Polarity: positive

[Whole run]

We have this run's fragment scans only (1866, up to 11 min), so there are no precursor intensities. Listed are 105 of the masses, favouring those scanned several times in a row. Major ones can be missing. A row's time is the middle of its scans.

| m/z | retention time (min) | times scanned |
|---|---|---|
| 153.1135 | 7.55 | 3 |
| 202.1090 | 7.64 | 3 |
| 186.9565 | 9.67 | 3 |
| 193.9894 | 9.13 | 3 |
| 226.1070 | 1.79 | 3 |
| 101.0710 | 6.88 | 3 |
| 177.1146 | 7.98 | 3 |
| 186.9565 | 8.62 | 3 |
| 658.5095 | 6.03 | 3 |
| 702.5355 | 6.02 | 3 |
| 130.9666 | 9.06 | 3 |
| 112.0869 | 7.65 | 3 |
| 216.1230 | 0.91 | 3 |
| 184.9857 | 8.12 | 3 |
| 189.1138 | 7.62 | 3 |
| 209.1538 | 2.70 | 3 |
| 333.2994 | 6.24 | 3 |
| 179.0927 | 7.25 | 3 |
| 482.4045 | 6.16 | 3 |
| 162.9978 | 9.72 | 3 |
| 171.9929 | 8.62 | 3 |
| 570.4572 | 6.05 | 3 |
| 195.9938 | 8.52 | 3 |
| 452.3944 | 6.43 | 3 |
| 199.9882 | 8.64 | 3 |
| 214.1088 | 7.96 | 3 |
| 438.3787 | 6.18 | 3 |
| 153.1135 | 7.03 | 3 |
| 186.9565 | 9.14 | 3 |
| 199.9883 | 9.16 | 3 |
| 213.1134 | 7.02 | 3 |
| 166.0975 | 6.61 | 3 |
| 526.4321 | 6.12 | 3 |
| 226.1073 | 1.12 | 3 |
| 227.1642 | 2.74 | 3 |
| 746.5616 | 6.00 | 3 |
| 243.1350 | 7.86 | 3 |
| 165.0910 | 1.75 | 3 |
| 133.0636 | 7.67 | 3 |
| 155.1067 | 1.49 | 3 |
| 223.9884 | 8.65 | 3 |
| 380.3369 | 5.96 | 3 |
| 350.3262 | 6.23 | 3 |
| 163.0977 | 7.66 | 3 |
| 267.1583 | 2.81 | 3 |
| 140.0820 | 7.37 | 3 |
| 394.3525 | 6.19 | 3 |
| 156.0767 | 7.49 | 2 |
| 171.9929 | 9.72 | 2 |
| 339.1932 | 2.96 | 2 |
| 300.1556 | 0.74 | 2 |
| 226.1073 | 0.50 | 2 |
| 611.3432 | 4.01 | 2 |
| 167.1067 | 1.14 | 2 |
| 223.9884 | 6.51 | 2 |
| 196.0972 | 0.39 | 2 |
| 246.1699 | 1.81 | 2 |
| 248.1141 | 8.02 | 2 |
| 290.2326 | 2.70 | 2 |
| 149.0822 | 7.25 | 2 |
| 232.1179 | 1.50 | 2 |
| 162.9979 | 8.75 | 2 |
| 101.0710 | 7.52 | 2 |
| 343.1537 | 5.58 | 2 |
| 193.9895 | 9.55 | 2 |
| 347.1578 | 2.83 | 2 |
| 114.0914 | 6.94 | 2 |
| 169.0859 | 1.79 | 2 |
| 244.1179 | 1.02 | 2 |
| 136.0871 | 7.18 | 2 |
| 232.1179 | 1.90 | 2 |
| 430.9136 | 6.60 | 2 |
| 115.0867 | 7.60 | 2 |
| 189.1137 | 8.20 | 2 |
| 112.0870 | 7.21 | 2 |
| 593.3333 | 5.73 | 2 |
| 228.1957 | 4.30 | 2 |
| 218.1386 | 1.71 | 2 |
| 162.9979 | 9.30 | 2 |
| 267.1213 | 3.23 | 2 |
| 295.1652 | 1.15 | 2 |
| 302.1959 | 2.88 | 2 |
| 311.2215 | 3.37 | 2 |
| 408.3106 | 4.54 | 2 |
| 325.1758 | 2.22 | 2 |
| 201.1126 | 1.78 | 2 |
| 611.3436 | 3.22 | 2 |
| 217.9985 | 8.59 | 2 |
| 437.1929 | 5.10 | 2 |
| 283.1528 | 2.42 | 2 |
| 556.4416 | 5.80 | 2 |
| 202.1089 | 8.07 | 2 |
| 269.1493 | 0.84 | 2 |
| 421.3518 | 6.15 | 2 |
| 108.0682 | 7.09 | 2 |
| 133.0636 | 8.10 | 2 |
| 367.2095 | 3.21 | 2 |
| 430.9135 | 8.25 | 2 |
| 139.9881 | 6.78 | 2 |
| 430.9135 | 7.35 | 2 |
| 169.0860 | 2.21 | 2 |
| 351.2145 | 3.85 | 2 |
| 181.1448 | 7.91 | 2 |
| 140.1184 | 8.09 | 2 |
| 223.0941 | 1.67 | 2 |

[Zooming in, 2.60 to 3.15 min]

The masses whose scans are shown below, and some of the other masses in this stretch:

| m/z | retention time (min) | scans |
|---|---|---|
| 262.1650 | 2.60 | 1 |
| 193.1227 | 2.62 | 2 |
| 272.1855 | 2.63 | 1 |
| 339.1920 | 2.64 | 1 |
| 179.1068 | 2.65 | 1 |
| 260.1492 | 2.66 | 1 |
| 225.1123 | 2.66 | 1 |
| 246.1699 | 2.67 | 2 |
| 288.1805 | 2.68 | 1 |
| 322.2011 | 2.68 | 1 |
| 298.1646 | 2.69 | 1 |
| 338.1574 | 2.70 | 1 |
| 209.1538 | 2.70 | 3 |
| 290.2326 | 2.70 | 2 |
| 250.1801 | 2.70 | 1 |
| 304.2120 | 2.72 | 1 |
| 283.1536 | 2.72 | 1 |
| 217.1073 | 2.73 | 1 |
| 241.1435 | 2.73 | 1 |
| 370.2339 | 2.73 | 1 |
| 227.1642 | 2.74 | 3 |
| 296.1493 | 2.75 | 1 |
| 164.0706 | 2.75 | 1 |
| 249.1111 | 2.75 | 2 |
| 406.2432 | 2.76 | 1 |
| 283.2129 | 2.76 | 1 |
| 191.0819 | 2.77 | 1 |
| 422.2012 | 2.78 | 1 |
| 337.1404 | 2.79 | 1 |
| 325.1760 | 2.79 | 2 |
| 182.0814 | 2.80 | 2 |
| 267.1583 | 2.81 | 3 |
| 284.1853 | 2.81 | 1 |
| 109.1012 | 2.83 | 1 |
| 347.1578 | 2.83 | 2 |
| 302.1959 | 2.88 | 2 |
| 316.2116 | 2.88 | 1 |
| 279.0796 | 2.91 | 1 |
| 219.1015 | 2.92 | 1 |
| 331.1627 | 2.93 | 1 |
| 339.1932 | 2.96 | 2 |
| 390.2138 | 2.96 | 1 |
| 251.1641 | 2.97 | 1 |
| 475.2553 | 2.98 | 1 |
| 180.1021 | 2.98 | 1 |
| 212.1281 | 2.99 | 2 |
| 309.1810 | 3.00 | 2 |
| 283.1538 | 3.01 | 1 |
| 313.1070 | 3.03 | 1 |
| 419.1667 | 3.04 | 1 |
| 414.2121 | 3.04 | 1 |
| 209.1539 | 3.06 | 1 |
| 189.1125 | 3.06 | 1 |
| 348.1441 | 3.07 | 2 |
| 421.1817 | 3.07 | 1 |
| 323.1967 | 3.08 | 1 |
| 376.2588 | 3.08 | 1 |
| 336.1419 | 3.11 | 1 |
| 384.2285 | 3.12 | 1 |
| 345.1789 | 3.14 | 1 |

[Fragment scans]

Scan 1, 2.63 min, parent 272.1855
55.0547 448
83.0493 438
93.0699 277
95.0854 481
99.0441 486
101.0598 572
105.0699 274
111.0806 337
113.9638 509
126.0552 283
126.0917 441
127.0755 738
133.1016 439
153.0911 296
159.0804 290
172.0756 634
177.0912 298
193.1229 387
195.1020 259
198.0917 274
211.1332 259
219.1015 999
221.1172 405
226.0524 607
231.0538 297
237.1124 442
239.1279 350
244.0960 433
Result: Best ion formula, uncertain: C14H26NO4+. (p = 0.86).
Peak formulas, by exact mass: 55.0547 C4H7+; 83.0493 C5H7O+ loss of C9H19NO3; 93.0699 C7H9+ loss of C7H17NO4; 95.0854 C7H11+ loss of C7H15NO4; 99.0441 C5H7O2+ loss of C9H19NO2; 101.0598 C5H9O2+ loss of C9H17NO2; 105.0699 C8H9+; 111.0806 C7H11O+ loss of C7H15NO3; 126.0552 C6H8NO2+ loss of C8H18O2; 126.0917 C7H12NO+ loss of C7H14O3; 127.0755 C7H11O2+ loss of C7H15NO2; 133.1016 C10H13+; 153.0911 C9H13O2+ loss of C5H13NO2; 159.0804 C11H11O+; 177.0912 C11H13O2+; 193.1229 C12H17O2+; 195.1020 C11H15O3+; 211.1332 C12H19O3+ loss of C2H7NO
Ranked candidates for C14H22O4 [M+NH4]+: C=C1C(=O)OC(CCCCCCCC)C1C(=O)O: 10%; 2-epi-botryodiplodinenone, C=C(C(C)=O)C(C)COC1OCC(C(C)=O)C1C: 4%; something else: 86%

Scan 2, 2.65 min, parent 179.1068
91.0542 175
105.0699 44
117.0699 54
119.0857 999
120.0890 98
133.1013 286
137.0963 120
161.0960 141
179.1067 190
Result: Composition C11H15O2+; not identified further. (p = 1.00).
Peak formulas, by exact mass: 91.0542 C7H7+ loss of C4H8O2; 105.0699 C8H9+ loss of C3H6O2; 117.0699 C9H9+ loss of C2H6O2; 119.0857 C9H11+ loss of C2H4O2; 133.1013 C10H13+ loss of CH2O2; 137.0963 C9H13O+ loss of C2H2O; 161.0960 C11H13O+ loss of H2O; 179.1067 precursor

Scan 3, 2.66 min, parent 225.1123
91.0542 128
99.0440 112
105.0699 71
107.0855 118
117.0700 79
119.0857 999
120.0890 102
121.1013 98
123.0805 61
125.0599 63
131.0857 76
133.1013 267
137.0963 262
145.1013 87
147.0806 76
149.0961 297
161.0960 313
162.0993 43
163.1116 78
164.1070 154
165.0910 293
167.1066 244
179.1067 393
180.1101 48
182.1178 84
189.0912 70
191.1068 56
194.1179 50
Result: Composition C12H17O4+; not identified further. (p = 1.00).
Peak formulas, by exact mass: 91.0542 C7H7+ loss of C5H10O4; 99.0440 C5H7O2+ loss of C7H10O2; 105.0699 C8H9+ loss of C4H8O4; 107.0855 C8H11+ loss of C4H6O4; 117.0700 C9H9+ loss of C3H8O4; 119.0857 C9H11+ loss of C3H6O4; 121.1013 C9H13+ loss of C3H4O4; 123.0805 C8H11O+ loss of C4H6O3; 125.0599 C7H9O2+ loss of C5H8O2; 131.0857 C10H11+ loss of C2H6O4; 133.1013 C10H13+ loss of C2H4O4; 137.0963 C9H13O+ loss of C3H4O3; 145.1013 C11H13+ loss of CH4O4; 147.0806 C10H11O+ loss of C2H6O3; 149.0961 C10H13O+ loss of C2H4O3; 161.0960 C11H13O+ loss of CH2O2 + H2O; 163.1116 C11H15O+ loss of CH2O3; 165.0910 C10H13O2+ loss of C2H4O2; 167.1066 C10H15O2+ loss of C2H2O2; 179.1067 C11H15O2+ loss of CH2O2; 189.0912 C12H13O2+ loss of 2 H2O

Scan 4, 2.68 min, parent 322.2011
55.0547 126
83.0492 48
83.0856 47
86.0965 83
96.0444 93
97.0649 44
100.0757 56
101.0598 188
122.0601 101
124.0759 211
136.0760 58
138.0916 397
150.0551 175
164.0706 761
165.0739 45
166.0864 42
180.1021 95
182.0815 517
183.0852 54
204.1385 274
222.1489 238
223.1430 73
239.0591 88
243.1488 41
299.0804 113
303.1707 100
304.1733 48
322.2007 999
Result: Composition C18H28NO4+; not identified further. (p = 0.98).
Peak formulas, by exact mass: 55.0547 C4H7+; 83.0492 C5H7O+; 83.0856 C6H11+; 86.0965 C5H12N+; 96.0444 C5H6NO+; 97.0649 C6H9O+; 100.0757 C5H10NO+; 101.0598 C5H9O2+; 122.0601 C7H8NO+; 124.0759 C7H10NO+ loss of C11H18O3; 136.0760 C8H10NO+ loss of C10H18O3; 138.0916 C8H12NO+ loss of C10H16O3; 150.0551 C8H8NO2+ loss of C10H20O2; 164.0706 C9H10NO2+ loss of C9H18O2; 166.0864 C9H12NO2+ loss of C9H16O2; 180.1021 C10H14NO2+ loss of C8H14O2; 182.0815 C9H12NO3+ loss of C9H16O; 204.1385 C13H18NO+ loss of C5H10O3; 222.1489 C13H20NO2+ loss of C5H8O2; 322.2007 precursor

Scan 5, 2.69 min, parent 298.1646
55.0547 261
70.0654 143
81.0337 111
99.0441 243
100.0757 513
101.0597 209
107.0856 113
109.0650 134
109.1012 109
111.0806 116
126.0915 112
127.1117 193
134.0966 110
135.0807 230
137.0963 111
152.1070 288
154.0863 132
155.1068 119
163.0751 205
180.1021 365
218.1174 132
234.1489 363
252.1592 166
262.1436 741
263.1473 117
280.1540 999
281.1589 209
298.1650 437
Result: Composition C15H24NO5+; not identified further. (p = 1.00).
Peak formulas, by exact mass: 55.0547 C4H7+; 70.0654 C4H8N+; 81.0337 C5H5O+; 99.0441 C5H7O2+ loss of C10H17NO3; 100.0757 C5H10NO+ loss of C10H14O4; 101.0597 C5H9O2+ loss of C10H15NO3; 107.0856 C8H11+ loss of C7H13NO5; 109.0650 C7H9O+ loss of C8H15NO4; 109.1012 C8H13+ loss of C7H11NO5; 111.0806 C7H11O+ loss of C8H13NO4; 126.0915 C7H12NO+ loss of C8H12O4; 127.1117 C8H15O+ loss of C7H9NO4; 134.0966 C9H12N+ loss of C6H12O5; 135.0807 C9H11O+ loss of C6H13NO4; 137.0963 C9H13O+ loss of C6H11NO4; 152.1070 C9H14NO+ loss of C6H10O4; 154.0863 C8H12NO2+ loss of C7H12O3; 155.1068 C9H15O2+ loss of C6H9NO3; 163.0751 C10H11O2+ loss of C5H13NO3; 180.1021 C10H14NO2+ loss of C5H10O3; 218.1174 C13H16NO2+; 234.1489 C14H20NO2+ loss of CH2O2 + H2O; 252.1592 C14H22NO3+ loss of CH2O2; 262.1436 C15H20NO3+ loss of 2 H2O; 280.1540 C15H22NO4+ loss of H2O; 298.1650 precursor

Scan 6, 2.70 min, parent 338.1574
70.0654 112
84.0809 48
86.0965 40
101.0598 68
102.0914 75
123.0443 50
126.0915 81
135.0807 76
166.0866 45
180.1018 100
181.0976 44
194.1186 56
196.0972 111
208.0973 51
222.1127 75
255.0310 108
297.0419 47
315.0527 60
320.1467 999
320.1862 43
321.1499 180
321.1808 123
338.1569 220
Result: Best ion formula, uncertain: C15H25NNaO6+. Another ion of the same compound would help confirm this. (p = 0.70).
Peak formulas, by exact mass: 70.0654 C4H8N+; 84.0809 C5H10N+; 86.0965 C5H12N+; 101.0598 C5H9O2+; 102.0914 C5H12NO+; 123.0443 C7H7O2+; 126.0915 C7H12NO+; 135.0807 C9H11O+; 166.0866 C9H12NO2+ loss of C6H13NaO4; 180.1018 C10H14NO2+ loss of C5H11NaO4; 194.1186 C11H16NO2+ loss of C4H9NaO4; 196.0972 C10H14NO3+ loss of C5H11NaO3; 208.0973 C11H14NO3+; 222.1127 C12H16NO3+; 320.1467 C15H23NNaO5+ loss of H2O; 338.1569 precursor

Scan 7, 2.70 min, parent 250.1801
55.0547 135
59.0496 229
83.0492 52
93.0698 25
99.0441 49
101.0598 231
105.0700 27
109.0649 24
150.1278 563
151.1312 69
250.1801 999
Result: Composition C15H24NO2+; not identified further. (p = 1.00).
Peak formulas, by exact mass: 55.0547 C4H7+ loss of C11H17NO2; 59.0496 C3H7O+ loss of C12H17NO; 83.0492 C5H7O+ loss of C10H17NO; 93.0698 C7H9+ loss of C8H15NO2; 99.0441 C5H7O2+ loss of C10H17N; 101.0598 C5H9O2+ loss of C10H15N; 105.0700 C8H9+ loss of C7H15NO2; 109.0649 C7H9O+ loss of C8H15NO; 150.1278 C10H16N+ loss of C5H8O2; 250.1801 precursor

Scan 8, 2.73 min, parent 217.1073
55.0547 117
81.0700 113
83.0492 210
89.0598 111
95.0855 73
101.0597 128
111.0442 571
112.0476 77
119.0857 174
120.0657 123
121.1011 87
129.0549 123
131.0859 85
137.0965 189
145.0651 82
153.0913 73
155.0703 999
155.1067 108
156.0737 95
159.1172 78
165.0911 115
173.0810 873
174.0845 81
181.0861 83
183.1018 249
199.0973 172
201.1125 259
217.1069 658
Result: Best ion formula, uncertain: C10H17O5+. (p = 0.66).
Peak formulas, by exact mass: 55.0547 C4H7+ loss of C6H10O5; 81.0700 C6H9+ loss of C4H8O5; 83.0492 C5H7O+ loss of C5H10O4; 89.0598 C4H9O2+ loss of C6H8O3; 95.0855 C7H11+ loss of C3H6O5; 101.0597 C5H9O2+ loss of C5H8O3; 111.0442 C6H7O2+ loss of C4H10O3; 119.0857 C9H11+; 121.1011 C9H13+ loss of CH4O5; 129.0549 C6H9O3+ loss of C4H8O2; 137.0965 C9H13O+ loss of CH4O4; 145.0651 C10H9O+; 153.0913 C9H13O2+ loss of CH2O2 + H2O; 155.0703 C8H11O3+ loss of C2H6O2; 155.1067 C9H15O2+ loss of CH2O3; 173.0810 C8H13O4+ loss of C2H4O; 181.0861 C10H13O3+ loss of 2 H2O; 199.0973 C10H15O4+ loss of H2O; 217.1069 precursor

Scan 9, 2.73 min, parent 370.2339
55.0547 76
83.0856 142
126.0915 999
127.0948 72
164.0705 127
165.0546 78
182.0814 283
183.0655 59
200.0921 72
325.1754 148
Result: Precursor loses C2H7N to 325.1754. By mass alone: 126.0915 C7H12NO+, 83.0856 C6H11+, 55.0547 C4H7+. Tentative formulas, best first: C18H32N3O5+ 0.28. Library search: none.

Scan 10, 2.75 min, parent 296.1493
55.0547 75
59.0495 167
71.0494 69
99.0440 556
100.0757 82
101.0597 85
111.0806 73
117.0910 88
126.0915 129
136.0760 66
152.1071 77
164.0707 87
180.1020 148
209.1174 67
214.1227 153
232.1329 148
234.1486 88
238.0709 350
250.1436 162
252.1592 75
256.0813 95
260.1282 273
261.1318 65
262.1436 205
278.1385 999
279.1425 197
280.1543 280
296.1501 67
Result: C15H22NO5+; most likely C15H21NO5 as [M+H]+. No structure assigned. (p = 0.90).
Peak formulas, by exact mass: 55.0547 C4H7+; 59.0495 C3H7O+; 71.0494 C4H7O+; 99.0440 C5H7O2+ loss of C10H15NO3; 100.0757 C5H10NO+ loss of C10H12O4; 101.0597 C5H9O2+ loss of C10H13NO3; 111.0806 C7H11O+ loss of C8H11NO4; 117.0910 C6H13O2+ loss of C9H9NO3; 126.0915 C7H12NO+ loss of C8H10O4; 136.0760 C8H10NO+ loss of C7H12O4; 152.1071 C9H14NO+ loss of C6H8O4; 164.0707 C9H10NO2+ loss of C6H12O3; 180.1020 C10H14NO2+ loss of C5H8O3; 209.1174 C12H17O3+ loss of C3H5NO2; 214.1227 C14H16NO+; 232.1329 C14H18NO2+ loss of CH2O2 + H2O; 234.1486 C14H20NO2+ loss of CH2O3; 238.0709 C11H12NO5+ loss of C4H10; 250.1436 C14H20NO3+ loss of CH2O2; 252.1592 C14H22NO3+ loss of CO2; 260.1282 C15H18NO3+ loss of 2 H2O; 278.1385 C15H20NO4+ loss of H2O; 296.1501 precursor

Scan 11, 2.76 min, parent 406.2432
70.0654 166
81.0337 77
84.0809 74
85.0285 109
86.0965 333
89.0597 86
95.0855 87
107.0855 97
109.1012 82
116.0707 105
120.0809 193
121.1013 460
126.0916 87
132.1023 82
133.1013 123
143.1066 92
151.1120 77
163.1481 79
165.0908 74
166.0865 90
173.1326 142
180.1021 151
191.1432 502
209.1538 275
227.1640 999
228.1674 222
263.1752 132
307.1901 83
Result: Composition C19H36NO8+; not identified further. (p = 1.00).
Peak formulas, by exact mass: 81.0337 C5H5O+; 85.0285 C4H5O2+; 89.0597 C4H9O2+; 95.0855 C7H11+; 107.0855 C8H11+; 109.1012 C8H13+; 121.1013 C9H13+; 133.1013 C10H13+; 143.1066 C8H15O2+; 151.1120 C10H15O+; 163.1481 C12H19+; 165.0908 C10H13O2+; 166.0865 C9H12NO2+; 173.1326 C13H17+; 180.1021 C10H14NO2+; 191.1432 C13H19O+; 209.1538 C13H21O2+ loss of C6H15NO6; 227.1640 C13H23O3+ loss of C6H13NO5; 307.1901 C18H27O4+

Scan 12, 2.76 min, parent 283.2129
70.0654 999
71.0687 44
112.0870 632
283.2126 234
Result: C14H27N4O2+ fits the precursor's mass; [M+H]+ of C14H26N4O2. Structure not assigned.
Peak formulas, by exact mass: 70.0654 C4H8N+; 112.0870 C5H10N3+ loss of C9H17NO2; 283.2126 precursor

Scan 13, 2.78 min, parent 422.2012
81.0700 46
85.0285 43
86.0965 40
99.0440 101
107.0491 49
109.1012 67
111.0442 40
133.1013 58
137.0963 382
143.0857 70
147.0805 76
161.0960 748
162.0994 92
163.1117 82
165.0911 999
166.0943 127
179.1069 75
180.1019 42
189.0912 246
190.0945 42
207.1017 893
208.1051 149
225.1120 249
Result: C18H32NO10+; most likely C18H28O10 as [M+NH4]+. No structure assigned. (p = 0.98).
Peak formulas, by exact mass: 81.0700 C6H9+; 85.0285 C4H5O2+; 99.0440 C5H7O2+; 107.0491 C7H7O+; 109.1012 C8H13+; 111.0442 C6H7O2+; 133.1013 C10H13+; 137.0963 C9H13O+; 143.0857 C11H11+; 147.0805 C10H11O+; 161.0960 C11H13O+; 163.1117 C11H15O+; 165.0911 C10H13O2+; 179.1069 C11H15O2+; 180.1019 C10H14NO2+; 189.0912 C12H13O2+; 207.1017 C12H15O3+; 225.1120 C12H17O4+ loss of C6H15NO6
Ranked candidates for C18H28O10 [M+NH4]+: CC(=CC=CCC(C)C(O)CC(=O)O)C(=O)OC1OC(CO)C(O)C(O)C1O: 6%; CC(=CC=CCC(C)C(CC(=O)O)OC1OC(CO)C(O)C(O)C1O)C(=O)O: 4%; something else: 90%

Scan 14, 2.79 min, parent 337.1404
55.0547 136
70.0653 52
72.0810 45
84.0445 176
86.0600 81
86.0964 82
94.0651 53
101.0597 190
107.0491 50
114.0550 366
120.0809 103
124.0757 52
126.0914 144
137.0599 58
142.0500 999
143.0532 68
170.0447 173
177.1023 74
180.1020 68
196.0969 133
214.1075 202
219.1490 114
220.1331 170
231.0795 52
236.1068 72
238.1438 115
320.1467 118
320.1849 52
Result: Best ion formula, uncertain: C16H21N2O6+. (p = 0.51).
Peak formulas, by exact mass: 55.0547 C4H7+; 70.0653 C4H8N+; 72.0810 C4H10N+; 84.0445 C4H6NO+; 86.0600 C4H8NO+; 86.0964 C5H12N+; 94.0651 C6H8N+; 101.0597 C5H9O2+; 107.0491 C7H7O+; 114.0550 C5H8NO2+; 120.0809 C8H10N+; 124.0757 C7H10NO+; 126.0914 C7H12NO+; 137.0599 C8H9O2+; 142.0500 C6H8NO3+ loss of C10H13NO3; 170.0447 C7H8NO4+ loss of C9H13NO2; 177.1023 C10H13N2O+ loss of C6H8O5; 180.1020 C10H14NO2+ loss of C6H7NO4; 196.0969 C10H14NO3+ loss of C6H7NO3; 214.1075 C10H16NO4+ loss of C6H5NO2; 219.1490 C13H19N2O+ loss of C3H2O5; 220.1331 C13H18NO2+ loss of C3H3NO4; 238.1438 C13H20NO3+ loss of C3HNO3

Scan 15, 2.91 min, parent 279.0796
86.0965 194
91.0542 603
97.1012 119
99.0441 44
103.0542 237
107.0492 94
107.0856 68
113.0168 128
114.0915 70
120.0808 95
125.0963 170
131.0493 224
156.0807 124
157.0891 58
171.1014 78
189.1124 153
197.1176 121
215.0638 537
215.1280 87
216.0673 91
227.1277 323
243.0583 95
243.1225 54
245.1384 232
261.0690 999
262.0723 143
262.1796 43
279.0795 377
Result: C13H15N2O3S+; most likely C13H14N2O3S as [M+H]+. No structure assigned. (p = 0.82).
Peak formulas, by exact mass: 91.0542 C7H7+ loss of C6H8N2O3S; 99.0441 C5H7O2+ loss of C8H8N2OS; 103.0542 C8H7+ loss of C5H8N2O3S; 107.0492 C7H7O+ loss of C6H8N2O2S; 107.0856 C8H11+ loss of C5H4N2O3S; 113.0168 C4H5N2S+ loss of C9H10O3; 120.0808 C8H10N+ loss of C5H5NO3S; 131.0493 C9H7O+ loss of C4H8N2O2S; 156.0807 C11H10N+ loss of C2H5NO3S; 215.0638 C12H11N2S+ loss of CH2O2 + H2O; 243.0583 C13H11N2OS+ loss of 2 H2O; 261.0690 C13H13N2O2S+ loss of H2O; 279.0795 precursor
Ranked candidates for C13H14N2O3S [M+H]+: O=C(O)CCc1nc2sc3c(c2c(=O)[nH]1)CCCC3: 20%; O=C(O)CCC1NC(=S)N(Cc2ccccc2)C1=O: 7%; something else: 73%

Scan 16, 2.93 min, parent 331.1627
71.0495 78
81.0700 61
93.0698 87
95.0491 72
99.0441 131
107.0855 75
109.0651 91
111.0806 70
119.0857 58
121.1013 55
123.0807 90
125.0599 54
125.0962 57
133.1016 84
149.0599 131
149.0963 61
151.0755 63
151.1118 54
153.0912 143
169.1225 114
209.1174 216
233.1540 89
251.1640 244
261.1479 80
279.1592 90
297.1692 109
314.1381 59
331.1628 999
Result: By mass alone: 169.1225 C10H17O2+, 153.0912 C9H13O2+, 151.1118 C10H15O+, 151.0755 C9H11O2+, 149.0963 C10H13O+, 133.1016 C10H13+, 125.0962 C8H13O+, 125.0599 C7H9O2+, 123.0807 C8H11O+, 121.1013 C9H13+, 119.0857 C9H11+, 111.0806 C7H11O+, 109.0651 C7H9O+, 107.0855 C8H11+, 99.0441 C5H7O2+, 95.0491 C6H7O+, 93.0698 C7H9+, 81.0700 C6H9+, 71.0495 C4H7O+. No confident formula. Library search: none.

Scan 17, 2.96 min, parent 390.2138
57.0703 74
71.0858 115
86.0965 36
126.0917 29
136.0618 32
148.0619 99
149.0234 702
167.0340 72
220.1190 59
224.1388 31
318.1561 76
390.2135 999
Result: Tentative formulas, best first: C19H28N5O4+ 0.85. Top candidate: [M+H]+ of C19H27N5O4. Under C19H28N5O4+: peaks explained: 318.1561 C15H20N5O3+, 224.1388 C11H18N3O2+, 220.1190 C10H14N5O+, 167.0340 C8H7O4+, 149.0234 C8H5O3+, 148.0619 C6H6N5+, 136.0618 C5H6N5+, 126.0917 C7H12NO+, 86.0965 C5H12N+, 71.0858 C5H11+, 57.0703 C4H9+. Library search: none.

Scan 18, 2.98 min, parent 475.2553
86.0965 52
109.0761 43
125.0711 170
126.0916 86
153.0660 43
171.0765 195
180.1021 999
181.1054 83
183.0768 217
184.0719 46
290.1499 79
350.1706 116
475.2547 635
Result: Best ion formula, uncertain: C24H35N4O6+. Another ion of the same compound would help confirm this. (p = 0.57).
Peak formulas, by exact mass: 86.0965 C5H12N+; 109.0761 C6H9N2+; 125.0711 C6H9N2O+; 126.0916 C7H12NO+; 153.0660 C7H9N2O2+; 171.0765 C7H11N2O3+; 180.1021 C10H14NO2+; 183.0768 C8H11N2O3+; 184.0719 C7H10N3O3+; 290.1499 C15H20N3O3+ loss of C9H15NO3; 350.1706 C17H24N3O5+ loss of C7H11NO; 475.2547 precursor

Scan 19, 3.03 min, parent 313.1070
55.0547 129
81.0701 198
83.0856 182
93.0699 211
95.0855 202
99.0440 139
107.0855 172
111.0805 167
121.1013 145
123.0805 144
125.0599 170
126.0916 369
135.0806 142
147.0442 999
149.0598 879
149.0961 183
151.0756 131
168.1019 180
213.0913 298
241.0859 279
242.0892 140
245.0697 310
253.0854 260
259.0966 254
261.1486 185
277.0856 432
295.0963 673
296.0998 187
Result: Precursor loses H2O to 295.0963, 2 H2O to 277.0856, C2H4O2 to 253.0854. By mass alone: 151.0756 C9H11O2+, 149.0961 C10H13O+, 135.0806 C9H11O+, 126.0916 C7H12NO+, 125.0599 C7H9O2+, 123.0805 C8H11O+, 111.0805 C7H11O+, 107.0855 C8H11+, 99.0440 C5H7O2+, 95.0855 C7H11+, 93.0699 C7H9+, 83.0856 C6H11+, 81.0701 C6H9+, 55.0547 C4H7+. No confident formula. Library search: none.

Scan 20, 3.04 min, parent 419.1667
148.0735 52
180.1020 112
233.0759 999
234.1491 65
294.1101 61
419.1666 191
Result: Best ion formula, uncertain: C20H28NaO8+. Another ion of the same compound would help confirm this. Some main peaks are unassigned, so the spectrum may be mixed.

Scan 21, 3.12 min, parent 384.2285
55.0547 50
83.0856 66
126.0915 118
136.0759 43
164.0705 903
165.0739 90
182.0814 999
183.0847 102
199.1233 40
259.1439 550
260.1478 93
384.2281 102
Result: Best ion formula, uncertain: C22H30N3O3+. (p = 0.51).
Peak formulas, by exact mass: 55.0547 C4H7+; 83.0856 C6H11+; 126.0915 C7H12NO+; 136.0759 C8H10NO+; 164.0705 C9H10NO2+; 182.0814 C9H12NO3+; 199.1233 C13H15N2+ loss of C9H15NO3; 259.1439 C15H19N2O2+ loss of C7H11NO; 384.2281 precursor

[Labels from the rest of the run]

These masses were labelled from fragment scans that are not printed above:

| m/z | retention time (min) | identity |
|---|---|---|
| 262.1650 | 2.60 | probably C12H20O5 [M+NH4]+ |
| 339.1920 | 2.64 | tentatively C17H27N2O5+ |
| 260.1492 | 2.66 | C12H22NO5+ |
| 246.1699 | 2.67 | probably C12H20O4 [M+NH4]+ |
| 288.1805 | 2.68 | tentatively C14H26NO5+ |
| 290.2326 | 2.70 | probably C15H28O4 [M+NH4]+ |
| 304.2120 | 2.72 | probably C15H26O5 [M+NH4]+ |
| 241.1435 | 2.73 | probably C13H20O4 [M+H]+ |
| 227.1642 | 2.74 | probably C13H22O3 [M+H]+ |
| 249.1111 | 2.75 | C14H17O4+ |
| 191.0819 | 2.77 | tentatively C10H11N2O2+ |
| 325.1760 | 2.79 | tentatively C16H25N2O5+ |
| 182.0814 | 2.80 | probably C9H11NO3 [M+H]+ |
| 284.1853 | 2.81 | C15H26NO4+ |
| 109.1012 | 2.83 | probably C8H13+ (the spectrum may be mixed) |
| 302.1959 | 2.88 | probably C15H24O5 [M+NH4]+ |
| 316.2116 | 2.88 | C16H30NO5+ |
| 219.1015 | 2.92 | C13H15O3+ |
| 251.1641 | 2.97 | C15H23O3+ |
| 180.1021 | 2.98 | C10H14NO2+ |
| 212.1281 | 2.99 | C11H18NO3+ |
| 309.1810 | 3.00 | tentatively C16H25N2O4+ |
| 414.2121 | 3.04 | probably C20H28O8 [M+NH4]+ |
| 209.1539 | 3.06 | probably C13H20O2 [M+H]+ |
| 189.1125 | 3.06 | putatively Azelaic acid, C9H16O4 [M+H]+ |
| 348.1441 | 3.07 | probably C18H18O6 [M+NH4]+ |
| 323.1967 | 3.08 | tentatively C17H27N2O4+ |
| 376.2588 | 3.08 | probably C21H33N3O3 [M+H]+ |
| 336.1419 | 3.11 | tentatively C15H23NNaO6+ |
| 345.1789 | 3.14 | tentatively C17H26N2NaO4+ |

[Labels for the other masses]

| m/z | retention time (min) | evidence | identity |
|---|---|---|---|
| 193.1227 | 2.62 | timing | probably [M+H-2H2O]+ of the molecule that gives 246.1699 (C12H20O4) |
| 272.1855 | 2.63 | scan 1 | tentatively C14H26NO4+ |
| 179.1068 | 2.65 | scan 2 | C11H15O2+ |
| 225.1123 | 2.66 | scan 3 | C12H17O4+ |
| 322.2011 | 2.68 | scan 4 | C18H28NO4+ |
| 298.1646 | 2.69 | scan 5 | C15H24NO5+ |
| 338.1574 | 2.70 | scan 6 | tentatively C15H25NNaO6+ |
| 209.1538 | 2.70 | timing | probably [M+H-H2O]+ of the molecule that gives 227.1642 (C13H22O3) |
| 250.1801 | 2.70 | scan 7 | C15H24NO2+ |
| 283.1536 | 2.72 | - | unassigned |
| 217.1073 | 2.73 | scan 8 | tentatively C10H17O5+ |
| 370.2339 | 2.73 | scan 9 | unassigned |
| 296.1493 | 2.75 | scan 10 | probably C15H21NO5 [M+H]+ |
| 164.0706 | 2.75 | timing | probably [M+H-H2O]+ of the molecule that gives 182.0814 (C9H11NO3) |
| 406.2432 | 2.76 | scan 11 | C19H36NO8+ |
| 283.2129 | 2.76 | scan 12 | probably C14H26N4O2 [M+H]+ |
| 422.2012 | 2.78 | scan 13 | probably C18H28O10 [M+NH4]+ |
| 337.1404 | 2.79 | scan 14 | tentatively C16H21N2O6+ |
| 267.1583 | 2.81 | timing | probably [M+H-H2O]+ of the molecule that gives 302.1959 (C15H24O5) |
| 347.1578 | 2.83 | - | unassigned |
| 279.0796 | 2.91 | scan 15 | probably C13H14N2O3S [M+H]+ |
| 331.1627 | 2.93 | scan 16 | unassigned |
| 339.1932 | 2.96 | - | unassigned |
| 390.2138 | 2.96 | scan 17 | unassigned |
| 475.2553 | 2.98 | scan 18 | tentatively C24H35N4O6+ |
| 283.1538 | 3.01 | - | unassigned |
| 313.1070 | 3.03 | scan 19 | unassigned |
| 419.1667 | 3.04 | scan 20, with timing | probably [M+Na]+ of the molecule that gives 414.2121 (C20H28O8) |
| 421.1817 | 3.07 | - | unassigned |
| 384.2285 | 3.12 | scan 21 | tentatively C22H30N3O3+ |

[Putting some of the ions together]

- At 2.67 min, 2 masses probably come from one molecule, C12H20O4: 246.1699 [M+NH4]+ and 193.1227 [M+H-2H2O]+.
- At 2.74 min, 2 masses probably come from one molecule, C13H22O3: 227.1642 [M+H]+ and 209.1538 [M+H-H2O]+.
- At 2.80 min, 2 masses probably come from one molecule, C9H11NO3: 182.0814 [M+H]+ and 164.0706 [M+H-H2O]+.
- At 2.88 min, 2 masses probably come from one molecule, C15H24O5: 302.1959 [M+NH4]+ and 267.1583 [M+H-H2O]+.
- At 3.04 min, 2 masses probably come from one molecule, C20H28O8: 414.2121 [M+NH4]+ and 419.1667 [M+Na]+.